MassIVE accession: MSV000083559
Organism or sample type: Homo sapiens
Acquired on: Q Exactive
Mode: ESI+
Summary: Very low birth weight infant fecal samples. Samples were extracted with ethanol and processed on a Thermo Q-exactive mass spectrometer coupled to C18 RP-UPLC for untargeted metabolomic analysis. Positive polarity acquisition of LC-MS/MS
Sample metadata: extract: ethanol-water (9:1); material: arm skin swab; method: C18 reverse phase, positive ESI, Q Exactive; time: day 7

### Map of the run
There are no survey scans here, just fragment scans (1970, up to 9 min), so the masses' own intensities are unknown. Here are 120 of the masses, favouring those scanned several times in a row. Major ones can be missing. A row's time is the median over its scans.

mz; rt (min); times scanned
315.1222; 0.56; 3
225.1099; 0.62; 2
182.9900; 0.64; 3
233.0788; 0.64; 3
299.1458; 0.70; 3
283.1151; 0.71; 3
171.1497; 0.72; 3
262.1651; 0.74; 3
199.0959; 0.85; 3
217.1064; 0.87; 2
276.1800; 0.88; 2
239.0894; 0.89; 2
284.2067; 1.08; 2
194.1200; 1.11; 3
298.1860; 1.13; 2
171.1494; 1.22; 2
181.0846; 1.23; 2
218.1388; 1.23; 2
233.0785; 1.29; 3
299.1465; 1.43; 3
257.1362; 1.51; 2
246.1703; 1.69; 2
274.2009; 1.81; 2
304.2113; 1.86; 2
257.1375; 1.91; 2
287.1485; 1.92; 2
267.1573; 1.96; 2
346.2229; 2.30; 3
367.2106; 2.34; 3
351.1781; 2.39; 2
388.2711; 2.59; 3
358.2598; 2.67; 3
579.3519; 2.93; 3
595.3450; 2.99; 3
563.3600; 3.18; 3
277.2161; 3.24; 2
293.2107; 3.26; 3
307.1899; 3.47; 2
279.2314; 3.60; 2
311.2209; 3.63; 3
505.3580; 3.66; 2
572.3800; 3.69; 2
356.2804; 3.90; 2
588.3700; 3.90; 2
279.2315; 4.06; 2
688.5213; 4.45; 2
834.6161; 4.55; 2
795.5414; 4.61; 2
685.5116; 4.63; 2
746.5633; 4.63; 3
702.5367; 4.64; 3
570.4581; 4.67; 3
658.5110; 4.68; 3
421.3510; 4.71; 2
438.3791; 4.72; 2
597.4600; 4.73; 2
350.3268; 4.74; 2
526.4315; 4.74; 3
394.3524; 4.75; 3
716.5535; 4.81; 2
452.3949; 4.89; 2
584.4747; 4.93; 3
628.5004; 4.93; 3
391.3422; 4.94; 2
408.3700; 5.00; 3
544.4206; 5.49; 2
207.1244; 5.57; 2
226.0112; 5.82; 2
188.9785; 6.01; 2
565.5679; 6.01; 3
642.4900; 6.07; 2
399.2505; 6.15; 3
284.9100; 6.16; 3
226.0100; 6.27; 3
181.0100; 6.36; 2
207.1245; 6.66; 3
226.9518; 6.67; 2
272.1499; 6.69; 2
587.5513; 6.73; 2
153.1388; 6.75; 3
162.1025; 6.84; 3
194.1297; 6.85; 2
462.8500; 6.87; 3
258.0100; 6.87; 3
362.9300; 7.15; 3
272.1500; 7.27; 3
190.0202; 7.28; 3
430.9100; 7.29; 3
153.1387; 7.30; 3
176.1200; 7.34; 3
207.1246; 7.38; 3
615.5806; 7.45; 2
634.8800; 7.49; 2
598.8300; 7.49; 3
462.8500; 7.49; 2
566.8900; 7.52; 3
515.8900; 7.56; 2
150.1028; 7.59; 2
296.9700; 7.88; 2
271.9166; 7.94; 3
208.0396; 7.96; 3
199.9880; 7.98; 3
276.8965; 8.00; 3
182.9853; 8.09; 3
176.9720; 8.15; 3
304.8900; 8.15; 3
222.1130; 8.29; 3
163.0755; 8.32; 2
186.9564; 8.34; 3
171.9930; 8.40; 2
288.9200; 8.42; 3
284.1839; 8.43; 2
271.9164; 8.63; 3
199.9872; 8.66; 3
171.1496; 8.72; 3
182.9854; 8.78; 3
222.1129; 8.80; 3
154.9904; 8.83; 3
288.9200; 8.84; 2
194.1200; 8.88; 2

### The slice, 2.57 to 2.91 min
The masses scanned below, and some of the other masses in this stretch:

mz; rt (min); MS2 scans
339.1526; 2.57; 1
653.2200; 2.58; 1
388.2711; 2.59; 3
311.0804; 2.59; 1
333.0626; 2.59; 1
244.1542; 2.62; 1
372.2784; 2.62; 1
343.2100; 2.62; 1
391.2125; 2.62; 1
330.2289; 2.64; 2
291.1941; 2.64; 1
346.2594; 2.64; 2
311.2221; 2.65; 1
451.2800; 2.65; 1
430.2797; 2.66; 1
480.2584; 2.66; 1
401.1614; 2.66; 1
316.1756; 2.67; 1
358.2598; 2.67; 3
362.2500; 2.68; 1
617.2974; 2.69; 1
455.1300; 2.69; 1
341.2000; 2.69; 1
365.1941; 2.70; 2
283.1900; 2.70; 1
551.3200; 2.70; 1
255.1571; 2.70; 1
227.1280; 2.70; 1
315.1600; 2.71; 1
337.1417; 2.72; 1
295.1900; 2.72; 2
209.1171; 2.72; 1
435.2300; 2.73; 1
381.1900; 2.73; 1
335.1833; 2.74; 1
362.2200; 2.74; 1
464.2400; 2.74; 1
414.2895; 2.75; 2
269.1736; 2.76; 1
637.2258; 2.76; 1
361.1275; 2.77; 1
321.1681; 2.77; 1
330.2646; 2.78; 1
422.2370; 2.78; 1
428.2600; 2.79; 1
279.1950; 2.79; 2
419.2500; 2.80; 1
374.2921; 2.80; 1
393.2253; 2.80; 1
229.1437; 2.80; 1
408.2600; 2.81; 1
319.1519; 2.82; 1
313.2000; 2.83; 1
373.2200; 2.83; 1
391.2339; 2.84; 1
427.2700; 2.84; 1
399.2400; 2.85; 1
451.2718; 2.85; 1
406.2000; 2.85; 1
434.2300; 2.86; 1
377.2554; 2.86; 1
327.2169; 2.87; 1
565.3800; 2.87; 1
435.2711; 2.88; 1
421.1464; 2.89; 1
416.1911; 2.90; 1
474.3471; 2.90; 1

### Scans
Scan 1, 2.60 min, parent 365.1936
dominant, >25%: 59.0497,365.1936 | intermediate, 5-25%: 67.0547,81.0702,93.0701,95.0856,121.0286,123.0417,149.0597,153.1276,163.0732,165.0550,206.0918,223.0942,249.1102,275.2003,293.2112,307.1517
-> Tentative composition C18H30NaO6+. A better scan would help confirm this.
Annotated peaks:
  59.0497 C3H7O+
  67.0547 C5H7+
  81.0702 C6H9+
  93.0701 C7H9+
  95.0856 C7H11+
  121.0286 C7H5O2+
  123.0417 C5H8NaO2+
  149.0597 C9H9O2+
  153.1276 C10H17O+
  163.0732 C8H12NaO2+
  165.0550 C9H9O3+
  223.0942 C10H16NaO4+ (C8H14O2 lost)
  249.1102 C12H18NaO4+ (C6H12O2 lost)
  307.1517 C15H24NaO5+ (C3H6O lost)
  365.1936 precursor

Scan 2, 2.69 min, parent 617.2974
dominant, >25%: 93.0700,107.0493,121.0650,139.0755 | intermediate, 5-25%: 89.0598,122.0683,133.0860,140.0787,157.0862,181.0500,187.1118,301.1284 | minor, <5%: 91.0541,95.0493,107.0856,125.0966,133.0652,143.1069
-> Tentative composition C33H45O11+.
Annotated peaks:
  89.0598 C4H9O2+
  91.0541 C7H7+
  93.0700 C7H9+
  107.0493 C7H7O+
  107.0856 C8H11+
  121.0650 C8H9O+
  125.0966 C8H13O+
  133.0652 C9H9O+
  133.0860 C6H13O3+
  139.0755 C8H11O2+
  143.1069 C8H15O2+
  157.0862 C8H13O3+
  181.0500 C9H9O4+
  187.1118 C13H15O+
  301.1284 C14H21O7+

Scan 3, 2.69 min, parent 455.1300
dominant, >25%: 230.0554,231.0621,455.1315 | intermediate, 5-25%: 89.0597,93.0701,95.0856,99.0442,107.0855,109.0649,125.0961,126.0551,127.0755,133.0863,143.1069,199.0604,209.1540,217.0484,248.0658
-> Likely formula C22H24O9 ([M+Na]+, ion C22H24NaO9+).
Annotated peaks:
  89.0597 C4H9O2+
  93.0701 C7H9+
  95.0856 C7H11+
  99.0442 C5H7O2+
  107.0855 C8H11+
  109.0649 C7H9O+
  125.0961 C8H13O+
  127.0755 C7H11O2+
  133.0863 C6H13O3+
  143.1069 C8H15O2+
  199.0604 C9H11O5+
  231.0621 C11H12NaO4+
  455.1315 precursor
Chance of each structure for C22H24O9 [M+Na]+:
  COC(=O)C=Cc1ccc(OC(CO)C(=O)c2cc(OC)c(O)c(OC)c2)c(OC)c1 (in silico) (0.05)
  COc1cc(C(=O)C(CO)Oc2c(OC)cc(C=CC=O)cc2OC)cc(OC)c1O (in silico) (0.05)
  something else (0.90)

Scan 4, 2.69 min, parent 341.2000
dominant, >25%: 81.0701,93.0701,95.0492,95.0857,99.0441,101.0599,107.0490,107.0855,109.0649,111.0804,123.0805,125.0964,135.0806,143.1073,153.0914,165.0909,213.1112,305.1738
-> Low-mass fragments fit 107.0855 C8H11+, 95.0857 C7H11+, 93.0701 C7H9+, 81.0701 C6H9+. No confident formula. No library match.

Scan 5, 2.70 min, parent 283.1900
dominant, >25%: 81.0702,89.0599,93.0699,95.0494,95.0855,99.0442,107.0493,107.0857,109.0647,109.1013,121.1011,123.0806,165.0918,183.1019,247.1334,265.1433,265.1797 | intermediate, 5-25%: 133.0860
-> Likely formula C16H26O4 ([M+H]+, ion C16H27O4+).
Annotated peaks:
  81.0702 C6H9+
  93.0699 C7H9+ (C9H18O4 lost)
  95.0494 C6H7O+ (C10H20O3 lost)
  95.0855 C7H11+ (C9H16O4 lost)
  99.0442 C5H7O2+ (C11H20O2 lost)
  107.0493 C7H7O+ (C9H20O3 lost)
  107.0857 C8H11+ (C8H16O4 lost)
  109.0647 C7H9O+ (C9H18O3 lost)
  109.1013 C8H13+ (C8H14O4 lost)
  121.1011 C9H13+ (C7H14O4 lost)
  123.0806 C8H11O+ (C8H16O3 lost)
  165.0918 C10H13O2+ (C6H14O2 lost)
  183.1019 C10H15O3+ (C6H12O lost)
  265.1797 C16H25O3+ (H2O lost)

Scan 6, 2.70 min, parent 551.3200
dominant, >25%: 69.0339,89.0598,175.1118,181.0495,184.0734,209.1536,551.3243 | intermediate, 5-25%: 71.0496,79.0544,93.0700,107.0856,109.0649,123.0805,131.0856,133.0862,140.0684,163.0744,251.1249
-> Candidate ion formulas, none certain: C30H47O9+, score 0.74. Under C30H47O9+: fragments: 209.1536 C13H21O2+, 181.0495 C9H9O4+, 175.1118 C12H15O+, 163.0744 C10H11O2+, 133.0862 C6H13O3+, 131.0856 C10H11+, 123.0805 C8H11O+, 109.0649 C7H9O+, 107.0856 C8H11+, 93.0700 C7H9+, 89.0598 C4H9O2+, 79.0544 C6H7+, 71.0496 C4H7O+, 69.0339 C4H5O+. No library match.

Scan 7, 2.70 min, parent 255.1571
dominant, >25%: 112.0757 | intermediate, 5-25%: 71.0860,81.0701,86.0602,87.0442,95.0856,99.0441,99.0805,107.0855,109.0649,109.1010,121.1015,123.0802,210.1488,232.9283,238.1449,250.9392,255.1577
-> Tentative composition C14H23O4+. A better scan would help confirm this. Much of the strong signal is not assigned to this ion.

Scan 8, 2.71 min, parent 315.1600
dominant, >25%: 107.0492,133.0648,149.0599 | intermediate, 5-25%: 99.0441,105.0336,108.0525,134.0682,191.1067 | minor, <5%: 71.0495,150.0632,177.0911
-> C19H22O4, [M+H]+: Platyphyllonol or an isomer (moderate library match). O=C(CCc1ccc(O)cc1)CC(O)CCc1ccc(O)cc1 Alternative with the same formula: 1-(3,4-dihydroxyphenyl)-7-(4-hydroxyphenyl)heptan-3-one (O=C(CCCCc1ccc(O)cc1)CCc1ccc(O)c(O)c1). Class: Diarylheptanoids.
Annotated peaks:
  107.0492 C7H7O+
  133.0648 C9H9O+ (C10H14O3 lost)

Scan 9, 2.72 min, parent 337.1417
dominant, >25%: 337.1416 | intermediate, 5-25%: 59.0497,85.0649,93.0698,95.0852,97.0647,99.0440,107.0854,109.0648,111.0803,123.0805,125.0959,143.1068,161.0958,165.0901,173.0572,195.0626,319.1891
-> Appears at about the same time as scan 8, and the two masses fit one molecule, C19H22O4, as [M+H]+ there and [M+Na]+ here. The ion is then C19H22NaO4+.
Annotated peaks:
  59.0497 C3H7O+
  85.0649 C5H9O+
  93.0698 C7H9+
  95.0852 C7H11+
  97.0647 C6H9O+
  99.0440 C5H7O2+
  107.0854 C8H11+
  109.0648 C7H9O+
  111.0803 C7H11O+
  123.0805 C8H11O+
  125.0959 C8H13O+
  143.1068 C8H15O2+ (C11H7NaO2 lost)
  161.0958 C11H13O+ (C8H9NaO3 lost)
  173.0572 C9H10NaO2+ (C10H12O2 lost)
  195.0626 C8H12NaO4+ (C11H10 lost)
  337.1416 precursor

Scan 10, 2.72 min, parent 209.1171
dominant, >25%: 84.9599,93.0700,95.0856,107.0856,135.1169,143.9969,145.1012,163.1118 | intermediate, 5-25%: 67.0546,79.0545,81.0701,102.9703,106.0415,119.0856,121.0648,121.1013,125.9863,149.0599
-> Composition C12H17O3+; not identified further.
Annotated peaks:
  67.0546 C5H7+ (C7H10O3 lost)
  79.0545 C6H7+ (C6H10O3 lost)
  81.0701 C6H9+ (C6H8O3 lost)
  93.0700 C7H9+ (C5H8O3 lost)
  95.0856 C7H11+ (C5H6O3 lost)
  107.0856 C8H11+ (C4H6O3 lost)
  119.0856 C9H11+ (C3H6O3 lost)
  121.0648 C8H9O+ (C4H8O2 lost)
  121.1013 C9H13+ (C3H4O3 lost)
  135.1169 C10H15+ (C2H2O3 lost)
  145.1012 C11H13+ (CH2O2 + H2O lost)
  149.0599 C9H9O2+ (C3H8O lost)
  163.1118 C11H15O+ (CH2O2 lost)

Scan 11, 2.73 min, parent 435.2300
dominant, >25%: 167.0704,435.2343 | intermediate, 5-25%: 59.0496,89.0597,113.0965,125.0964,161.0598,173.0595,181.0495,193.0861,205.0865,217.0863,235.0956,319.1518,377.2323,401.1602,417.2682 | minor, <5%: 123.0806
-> Low-mass fragments fit 89.0597 C4H9O2+, 59.0496 C3H7O+. Often a marker: 89.0597 (polyethylene glycol unit); isomers are possible. No confident formula. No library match.

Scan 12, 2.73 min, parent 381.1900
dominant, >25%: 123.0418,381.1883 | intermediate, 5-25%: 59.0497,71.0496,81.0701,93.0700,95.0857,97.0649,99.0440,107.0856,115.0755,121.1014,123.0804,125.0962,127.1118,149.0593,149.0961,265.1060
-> Tentative composition C18H30NaO7+. Another ion of the same compound would help confirm this.
Annotated peaks:
  59.0497 C3H7O+
  71.0496 C4H7O+
  81.0701 C6H9+
  93.0700 C7H9+
  95.0857 C7H11+
  97.0649 C6H9O+
  99.0440 C5H7O2+
  107.0856 C8H11+
  115.0755 C6H11O2+
  121.1014 C9H13+
  123.0418 C5H8NaO2+
  123.0804 C8H11O+
  125.0962 C8H13O+
  127.1118 C8H15O+
  149.0593 C9H9O2+
  149.0961 C10H13O+
  265.1060 C12H18NaO5+ (C6H12O2 lost)
  381.1883 precursor

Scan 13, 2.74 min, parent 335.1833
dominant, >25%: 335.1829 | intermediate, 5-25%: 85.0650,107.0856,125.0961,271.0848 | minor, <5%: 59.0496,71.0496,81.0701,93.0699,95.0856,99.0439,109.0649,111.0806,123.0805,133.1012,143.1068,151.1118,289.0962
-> Tentative composition C17H28NaO5+. A better scan would help confirm this.
Annotated peaks:
  59.0496 C3H7O+
  71.0496 C4H7O+
  81.0701 C6H9+
  85.0650 C5H9O+
  93.0699 C7H9+
  95.0856 C7H11+
  99.0439 C5H7O2+
  107.0856 C8H11+
  109.0649 C7H9O+
  111.0806 C7H11O+
  123.0805 C8H11O+
  125.0961 C8H13O+
  133.1012 C10H13+
  143.1068 C8H15O2+ (C9H13NaO3 lost)
  151.1118 C10H15O+ (C7H13NaO4 lost)
  335.1829 precursor

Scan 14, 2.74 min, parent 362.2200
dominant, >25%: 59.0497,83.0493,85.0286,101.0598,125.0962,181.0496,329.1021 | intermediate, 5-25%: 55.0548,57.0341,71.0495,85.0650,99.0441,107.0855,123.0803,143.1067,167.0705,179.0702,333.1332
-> Tentative composition C17H32NO7+. A better scan would help confirm this.
Annotated peaks:
  55.0548 C4H7+
  57.0341 C3H5O+
  59.0497 C3H7O+
  71.0495 C4H7O+
  83.0493 C5H7O+
  85.0286 C4H5O2+
  85.0650 C5H9O+
  99.0441 C5H7O2+
  101.0598 C5H9O2+
  107.0855 C8H11+
  123.0803 C8H11O+
  125.0962 C8H13O+
  143.1067 C8H15O2+
  167.0705 C9H11O3+
  179.0702 C10H11O3+
  181.0496 C9H9O4+
Chance of each structure for C17H28O7 [M+NH4]+:
  Monic acid A, CC(=CC(=O)O)CC1OCC(CC2OC2C(C)C(C)O)C(O)C1O (0.18)
  something else (0.82)

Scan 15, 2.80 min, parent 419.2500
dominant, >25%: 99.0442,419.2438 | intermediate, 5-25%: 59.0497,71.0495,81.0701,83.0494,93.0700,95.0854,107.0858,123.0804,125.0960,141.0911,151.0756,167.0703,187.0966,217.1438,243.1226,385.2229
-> Low-mass fragments fit 107.0858 C8H11+, 95.0854 C7H11+, 93.0700 C7H9+, 81.0701 C6H9+, 59.0497 C3H7O+. No confident formula. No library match.

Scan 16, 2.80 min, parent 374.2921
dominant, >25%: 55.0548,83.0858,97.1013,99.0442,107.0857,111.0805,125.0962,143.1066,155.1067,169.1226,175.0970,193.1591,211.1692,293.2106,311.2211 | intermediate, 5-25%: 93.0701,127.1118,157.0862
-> Likely formula C20H36O5 ([M+NH4]+, ion C20H40NO5+).
Annotated peaks:
  55.0548 C4H7+
  83.0858 C6H11+
  93.0701 C7H9+
  97.1013 C7H13+
  99.0442 C5H7O2+
  107.0857 C8H11+
  111.0805 C7H11O+
  125.0962 C8H13O+
  127.1118 C8H15O+
  143.1066 C8H15O2+
  155.1067 C9H15O2+
  157.0862 C8H13O3+
  169.1226 C10H17O2+
  175.0970 C8H15O4+ (C12H25NO lost)
  193.1591 C13H21O+
  211.1692 C13H23O2+ (C7H17NO3 lost)
  293.2106 C18H29O3+
  311.2211 C18H31O4+

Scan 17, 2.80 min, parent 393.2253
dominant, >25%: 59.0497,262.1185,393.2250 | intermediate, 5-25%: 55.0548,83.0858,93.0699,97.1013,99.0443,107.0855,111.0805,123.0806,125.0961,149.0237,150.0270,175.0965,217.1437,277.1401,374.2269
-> Likely formula C22H32O6 ([M+H]+, ion C22H33O6+). A better scan would help confirm this.
Annotated peaks:
  55.0548 C4H7+
  59.0497 C3H7O+
  83.0858 C6H11+
  93.0699 C7H9+
  97.1013 C7H13+
  99.0443 C5H7O2+
  107.0855 C8H11+
  111.0805 C7H11O+
  123.0806 C8H11O+
  125.0961 C8H13O+
  149.0237 C8H5O3+
  175.0965 C8H15O4+
  217.1437 C11H21O4+ (C11H12O2 lost)
  393.2250 precursor

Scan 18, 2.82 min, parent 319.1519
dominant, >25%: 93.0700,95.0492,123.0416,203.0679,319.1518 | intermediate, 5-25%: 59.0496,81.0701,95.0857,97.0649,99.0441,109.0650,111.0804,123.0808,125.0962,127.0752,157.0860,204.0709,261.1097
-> Tentative composition C16H24NaO5+.
Annotated peaks:
  59.0496 C3H7O+
  81.0701 C6H9+
  93.0700 C7H9+
  95.0492 C6H7O+
  95.0857 C7H11+
  97.0649 C6H9O+
  99.0441 C5H7O2+
  109.0650 C7H9O+
  111.0804 C7H11O+
  123.0416 C5H8NaO2+ (C11H16O3 lost)
  123.0808 C8H11O+ (C8H13NaO4 lost)
  125.0962 C8H13O+ (C8H11NaO4 lost)
  127.0752 C7H11O2+ (C9H13NaO3 lost)
  157.0860 C8H13O3+ (C8H11NaO2 lost)
  203.0679 C10H12NaO3+ (C6H12O2 lost)
  261.1097 C13H18NaO4+ (C3H6O lost)
  319.1518 precursor

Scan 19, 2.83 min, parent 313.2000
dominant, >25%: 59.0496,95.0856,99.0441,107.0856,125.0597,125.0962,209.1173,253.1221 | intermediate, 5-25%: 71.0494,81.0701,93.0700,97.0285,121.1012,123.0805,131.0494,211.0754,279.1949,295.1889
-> Likely formula C17H28O5 ([M+H]+, ion C17H29O5+).
Annotated peaks:
  59.0496 C3H7O+
  71.0494 C4H7O+
  81.0701 C6H9+
  93.0700 C7H9+
  95.0856 C7H11+
  97.0285 C5H5O2+
  99.0441 C5H7O2+
  107.0856 C8H11+
  121.1012 C9H13+ (C8H16O5 lost)
  123.0805 C8H11O+ (C9H18O4 lost)
  125.0597 C7H9O2+ (C10H20O3 lost)
  125.0962 C8H13O+ (C9H16O4 lost)
  131.0494 C9H7O+
  209.1173 C12H17O3+ (C5H12O2 lost)
  295.1889 C17H27O4+ (H2O lost)

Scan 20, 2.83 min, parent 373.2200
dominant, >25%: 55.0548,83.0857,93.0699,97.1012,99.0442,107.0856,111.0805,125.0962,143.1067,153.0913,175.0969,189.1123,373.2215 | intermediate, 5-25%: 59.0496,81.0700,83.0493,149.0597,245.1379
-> Tentative composition C19H33O7+.
Annotated peaks:
  55.0548 C4H7+
  59.0496 C3H7O+
  81.0700 C6H9+
  83.0493 C5H7O+
  83.0857 C6H11+
  93.0699 C7H9+
  97.1012 C7H13+
  99.0442 C5H7O2+
  107.0856 C8H11+
  111.0805 C7H11O+
  125.0962 C8H13O+
  143.1067 C8H15O2+
  149.0597 C9H9O2+
  153.0913 C9H13O2+
  175.0969 C8H15O4+ (C11H18O3 lost)
  189.1123 C9H17O4+ (C10H16O3 lost)
  245.1379 C12H21O5+ (C7H12O2 lost)
  373.2215 precursor

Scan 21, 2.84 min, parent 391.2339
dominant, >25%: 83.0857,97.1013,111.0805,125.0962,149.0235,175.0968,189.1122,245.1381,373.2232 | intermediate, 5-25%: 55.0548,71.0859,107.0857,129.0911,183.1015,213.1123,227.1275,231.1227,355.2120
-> Tentative composition C19H35O8+.
Annotated peaks:
  55.0548 C4H7+
  71.0859 C5H11+
  83.0857 C6H11+
  97.1013 C7H13+
  107.0857 C8H11+
  111.0805 C7H11O+
  125.0962 C8H13O+
  129.0911 C7H13O2+
  149.0235 C8H5O3+
  175.0968 C8H15O4+
  183.1015 C10H15O3+
  189.1122 C9H17O4+
  213.1123 C11H17O4+ (C8H18O4 lost)
  227.1275 C12H19O4+ (C7H16O4 lost)
  231.1227 C11H19O5+ (C8H16O3 lost)
  245.1381 C12H21O5+ (C7H14O3 lost)
  355.2120 C19H31O6+ (2 H2O lost)
  373.2232 C19H33O7+ (H2O lost)

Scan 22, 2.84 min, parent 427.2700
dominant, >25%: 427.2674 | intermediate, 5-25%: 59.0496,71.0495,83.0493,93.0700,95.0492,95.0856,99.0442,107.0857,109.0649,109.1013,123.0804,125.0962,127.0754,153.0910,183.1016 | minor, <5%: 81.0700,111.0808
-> Tentative composition C21H40NaO7+. Another ion of the same compound would help confirm this.
Annotated peaks:
  59.0496 C3H7O+
  71.0495 C4H7O+
  81.0700 C6H9+
  83.0493 C5H7O+
  93.0700 C7H9+
  95.0492 C6H7O+
  95.0856 C7H11+
  99.0442 C5H7O2+
  107.0857 C8H11+
  109.0649 C7H9O+
  109.1013 C8H13+
  111.0808 C7H11O+
  123.0804 C8H11O+
  125.0962 C8H13O+
  127.0754 C7H11O2+
  153.0910 C9H13O2+
  183.1016 C10H15O3+
  427.2674 precursor

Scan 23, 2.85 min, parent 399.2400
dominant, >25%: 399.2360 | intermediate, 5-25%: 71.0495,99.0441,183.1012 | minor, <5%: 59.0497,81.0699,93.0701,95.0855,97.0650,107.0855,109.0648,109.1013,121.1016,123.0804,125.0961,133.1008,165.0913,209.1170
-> Tentative composition C21H35O7+. A better scan would help confirm this.
Annotated peaks:
  59.0497 C3H7O+
  71.0495 C4H7O+
  81.0699 C6H9+
  93.0701 C7H9+
  95.0855 C7H11+
  97.0650 C6H9O+
  99.0441 C5H7O2+
  107.0855 C8H11+
  109.0648 C7H9O+
  109.1013 C8H13+
  121.1016 C9H13+
  123.0804 C8H11O+
  125.0961 C8H13O+
  133.1008 C10H13+
  165.0913 C10H13O2+
  183.1012 C10H15O3+
  209.1170 C12H17O3+ (C9H18O4 lost)
  399.2360 precursor

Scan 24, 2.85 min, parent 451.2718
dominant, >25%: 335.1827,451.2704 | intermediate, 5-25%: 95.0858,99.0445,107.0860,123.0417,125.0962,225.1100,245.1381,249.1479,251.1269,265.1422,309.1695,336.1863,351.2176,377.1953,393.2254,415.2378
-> Tentative composition C25H39O7+. A better scan would help confirm this.
Annotated peaks:
  95.0858 C7H11+
  99.0445 C5H7O2+
  107.0860 C8H11+
  125.0962 C8H13O+
  245.1381 C12H21O5+
  249.1479 C15H21O3+
  251.1269 C14H19O4+
  265.1422 C15H21O4+ (C10H18O3 lost)
  309.1695 C17H25O5+ (C8H14O2 lost)
  351.2176 C20H31O5+ (C5H8O2 lost)
  377.1953 C21H29O6+ (C4H10O lost)
  393.2254 C22H33O6+ (C3H6O lost)
  451.2704 precursor

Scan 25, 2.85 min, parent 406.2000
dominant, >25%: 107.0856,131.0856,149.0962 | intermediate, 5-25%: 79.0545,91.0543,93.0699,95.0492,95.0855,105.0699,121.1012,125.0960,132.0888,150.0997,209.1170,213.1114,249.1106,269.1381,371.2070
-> Low-mass fragments fit 131.0856 C10H11+, 121.1012 C9H13+, 107.0856 C8H11+, 105.0699 C8H9+, 95.0855 C7H11+, 93.0699 C7H9+, 91.0543 C7H7+, 79.0545 C6H7+. No confident formula. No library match.

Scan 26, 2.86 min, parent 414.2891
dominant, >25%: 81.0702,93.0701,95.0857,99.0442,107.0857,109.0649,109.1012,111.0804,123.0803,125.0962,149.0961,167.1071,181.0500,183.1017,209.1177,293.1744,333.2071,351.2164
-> Low-mass fragments fit 109.1012 C8H13+, 107.0857 C8H11+, 95.0857 C7H11+, 93.0701 C7H9+, 81.0702 C6H9+. No confident formula. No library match.

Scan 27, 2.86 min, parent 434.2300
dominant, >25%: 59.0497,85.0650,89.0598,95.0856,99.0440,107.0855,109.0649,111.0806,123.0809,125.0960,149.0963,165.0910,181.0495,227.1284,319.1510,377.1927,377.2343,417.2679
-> Low-mass fragments fit 107.0855 C8H11+, 95.0856 C7H11+, 89.0598 C4H9O2+, 59.0497 C3H7O+. Often a marker: 89.0598 (polyethylene glycol unit); isomers are possible. No confident formula. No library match.

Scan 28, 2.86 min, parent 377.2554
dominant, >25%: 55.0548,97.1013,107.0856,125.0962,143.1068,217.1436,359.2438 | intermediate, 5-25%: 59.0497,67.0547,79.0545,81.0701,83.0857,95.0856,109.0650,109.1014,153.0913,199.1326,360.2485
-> Tentative composition C19H37O7+.
Annotated peaks:
  55.0548 C4H7+
  59.0497 C3H7O+
  67.0547 C5H7+
  79.0545 C6H7+
  81.0701 C6H9+
  83.0857 C6H11+
  95.0856 C7H11+
  97.1013 C7H13+
  107.0856 C8H11+
  109.0650 C7H9O+
  109.1014 C8H13+
  125.0962 C8H13O+
  143.1068 C8H15O2+
  153.0913 C9H13O2+
  199.1326 C11H19O3+ (C8H18O4 lost)
  217.1436 C11H21O4+ (C8H16O3 lost)
  359.2438 C19H35O6+ (H2O lost)

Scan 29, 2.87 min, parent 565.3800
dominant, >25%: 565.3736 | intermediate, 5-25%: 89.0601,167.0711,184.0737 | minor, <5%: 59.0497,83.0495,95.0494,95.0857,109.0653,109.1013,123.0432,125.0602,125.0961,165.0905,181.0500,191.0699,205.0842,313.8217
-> Low-mass fragments fit 109.1013 C8H13+, 95.0857 C7H11+, 89.0601 C4H9O2+, 59.0497 C3H7O+. Often a marker: 89.0601 (polyethylene glycol unit); isomers are possible. No confident formula. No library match.

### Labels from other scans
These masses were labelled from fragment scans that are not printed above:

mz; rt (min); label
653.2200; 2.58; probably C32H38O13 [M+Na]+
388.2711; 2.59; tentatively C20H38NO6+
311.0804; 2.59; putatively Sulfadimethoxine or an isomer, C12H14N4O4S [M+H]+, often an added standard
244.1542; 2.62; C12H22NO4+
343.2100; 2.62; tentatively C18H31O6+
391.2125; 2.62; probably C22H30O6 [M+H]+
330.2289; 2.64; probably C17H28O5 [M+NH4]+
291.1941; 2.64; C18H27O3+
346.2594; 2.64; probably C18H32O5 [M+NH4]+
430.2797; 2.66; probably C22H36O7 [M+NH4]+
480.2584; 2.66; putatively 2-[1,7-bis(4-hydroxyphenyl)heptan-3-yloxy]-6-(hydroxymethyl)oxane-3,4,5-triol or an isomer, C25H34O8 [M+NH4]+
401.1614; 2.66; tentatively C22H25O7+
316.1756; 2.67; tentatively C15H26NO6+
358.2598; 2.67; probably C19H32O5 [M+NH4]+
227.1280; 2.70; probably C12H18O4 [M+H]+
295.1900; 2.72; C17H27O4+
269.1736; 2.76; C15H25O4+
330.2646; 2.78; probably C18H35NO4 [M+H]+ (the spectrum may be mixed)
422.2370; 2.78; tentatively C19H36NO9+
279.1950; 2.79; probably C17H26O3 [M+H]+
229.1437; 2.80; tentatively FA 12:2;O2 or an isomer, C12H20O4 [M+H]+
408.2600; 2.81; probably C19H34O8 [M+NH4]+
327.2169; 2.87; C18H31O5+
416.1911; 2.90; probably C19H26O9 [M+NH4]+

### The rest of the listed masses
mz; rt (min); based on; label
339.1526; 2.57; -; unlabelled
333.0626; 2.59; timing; probably [M+Na]+ of the molecule that gives 311.0804 (putatively Sulfadimethoxine or an isomer), often an added standard
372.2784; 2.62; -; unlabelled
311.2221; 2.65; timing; probably [M+H-H2O]+ of the molecule that gives 346.2594 (C18H32O5)
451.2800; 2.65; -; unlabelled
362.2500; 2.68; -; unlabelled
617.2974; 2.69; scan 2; tentatively C33H45O11+
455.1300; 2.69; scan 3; probably C22H24O9 [M+Na]+
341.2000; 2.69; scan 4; unlabelled
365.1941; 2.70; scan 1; tentatively C18H30NaO6+
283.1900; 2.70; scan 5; probably C16H26O4 [M+H]+
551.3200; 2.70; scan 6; unlabelled
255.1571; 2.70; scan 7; tentatively C14H23O4+ (the spectrum may be mixed)
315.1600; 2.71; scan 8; tentatively Platyphyllonol or an isomer, C19H22O4 [M+H]+
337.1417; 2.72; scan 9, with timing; probably [M+Na]+ of the molecule that gives 315.1600 (tentatively Platyphyllonol or an isomer)
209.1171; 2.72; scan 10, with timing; probably [M+H-H2O]+ of the molecule that gives 227.1280 (C12H18O4)
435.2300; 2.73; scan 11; unlabelled
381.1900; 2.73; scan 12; tentatively C18H30NaO7+
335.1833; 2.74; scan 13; tentatively C17H28NaO5+
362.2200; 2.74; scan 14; tentatively C17H32NO7+
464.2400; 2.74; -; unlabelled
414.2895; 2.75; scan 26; unlabelled
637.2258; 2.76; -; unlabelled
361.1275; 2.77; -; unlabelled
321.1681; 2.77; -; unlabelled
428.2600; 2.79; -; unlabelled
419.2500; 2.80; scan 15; unlabelled
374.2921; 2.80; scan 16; probably C20H36O5 [M+NH4]+
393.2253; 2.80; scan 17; probably C22H32O6 [M+H]+
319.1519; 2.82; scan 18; tentatively C16H24NaO5+
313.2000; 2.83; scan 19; probably C17H28O5 [M+H]+
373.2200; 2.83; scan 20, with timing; probably [M+H-H2O]+ of the molecule that gives 408.2600 (C19H34O8)
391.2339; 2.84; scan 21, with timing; probably [M+H]+ of the molecule that gives 408.2600 (C19H34O8)
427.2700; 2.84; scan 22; tentatively C21H40NaO7+
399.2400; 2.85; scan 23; tentatively C21H35O7+
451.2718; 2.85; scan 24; tentatively C25H39O7+
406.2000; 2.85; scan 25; unlabelled
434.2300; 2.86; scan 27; unlabelled
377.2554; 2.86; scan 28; tentatively C19H37O7+
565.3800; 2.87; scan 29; unlabelled
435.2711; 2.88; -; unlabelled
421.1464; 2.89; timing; probably [M+Na]+ of the molecule that gives 416.1911 (C19H26O9)
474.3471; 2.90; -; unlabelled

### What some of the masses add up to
- At 2.59 min, 2 masses probably come from one molecule, putatively Sulfadimethoxine or an isomer (C12H14N4O4S), often an added standard: 311.0804 [M+H]+ and 333.0626 [M+Na]+.
- At 2.64 min, 2 masses probably come from one molecule, C18H32O5: 346.2594 [M+NH4]+ and 311.2221 [M+H-H2O]+.
- At 2.70 min, 2 masses probably come from one molecule, C12H18O4: 227.1280 [M+H]+ and 209.1171 [M+H-H2O]+.
- At 2.71 min, 2 masses probably come from one molecule, tentatively Platyphyllonol or an isomer (C19H22O4): 315.1600 [M+H]+ and 337.1417 [M+Na]+.
- At 2.81 min, 3 masses probably come from one molecule, C19H34O8: 408.2600 [M+NH4]+, 391.2339 [M+H]+ and 373.2200 [M+H-H2O]+.
- At 2.90 min, 2 masses probably come from one molecule, C19H26O9: 416.1911 [M+NH4]+ and 421.1464 [M+Na]+.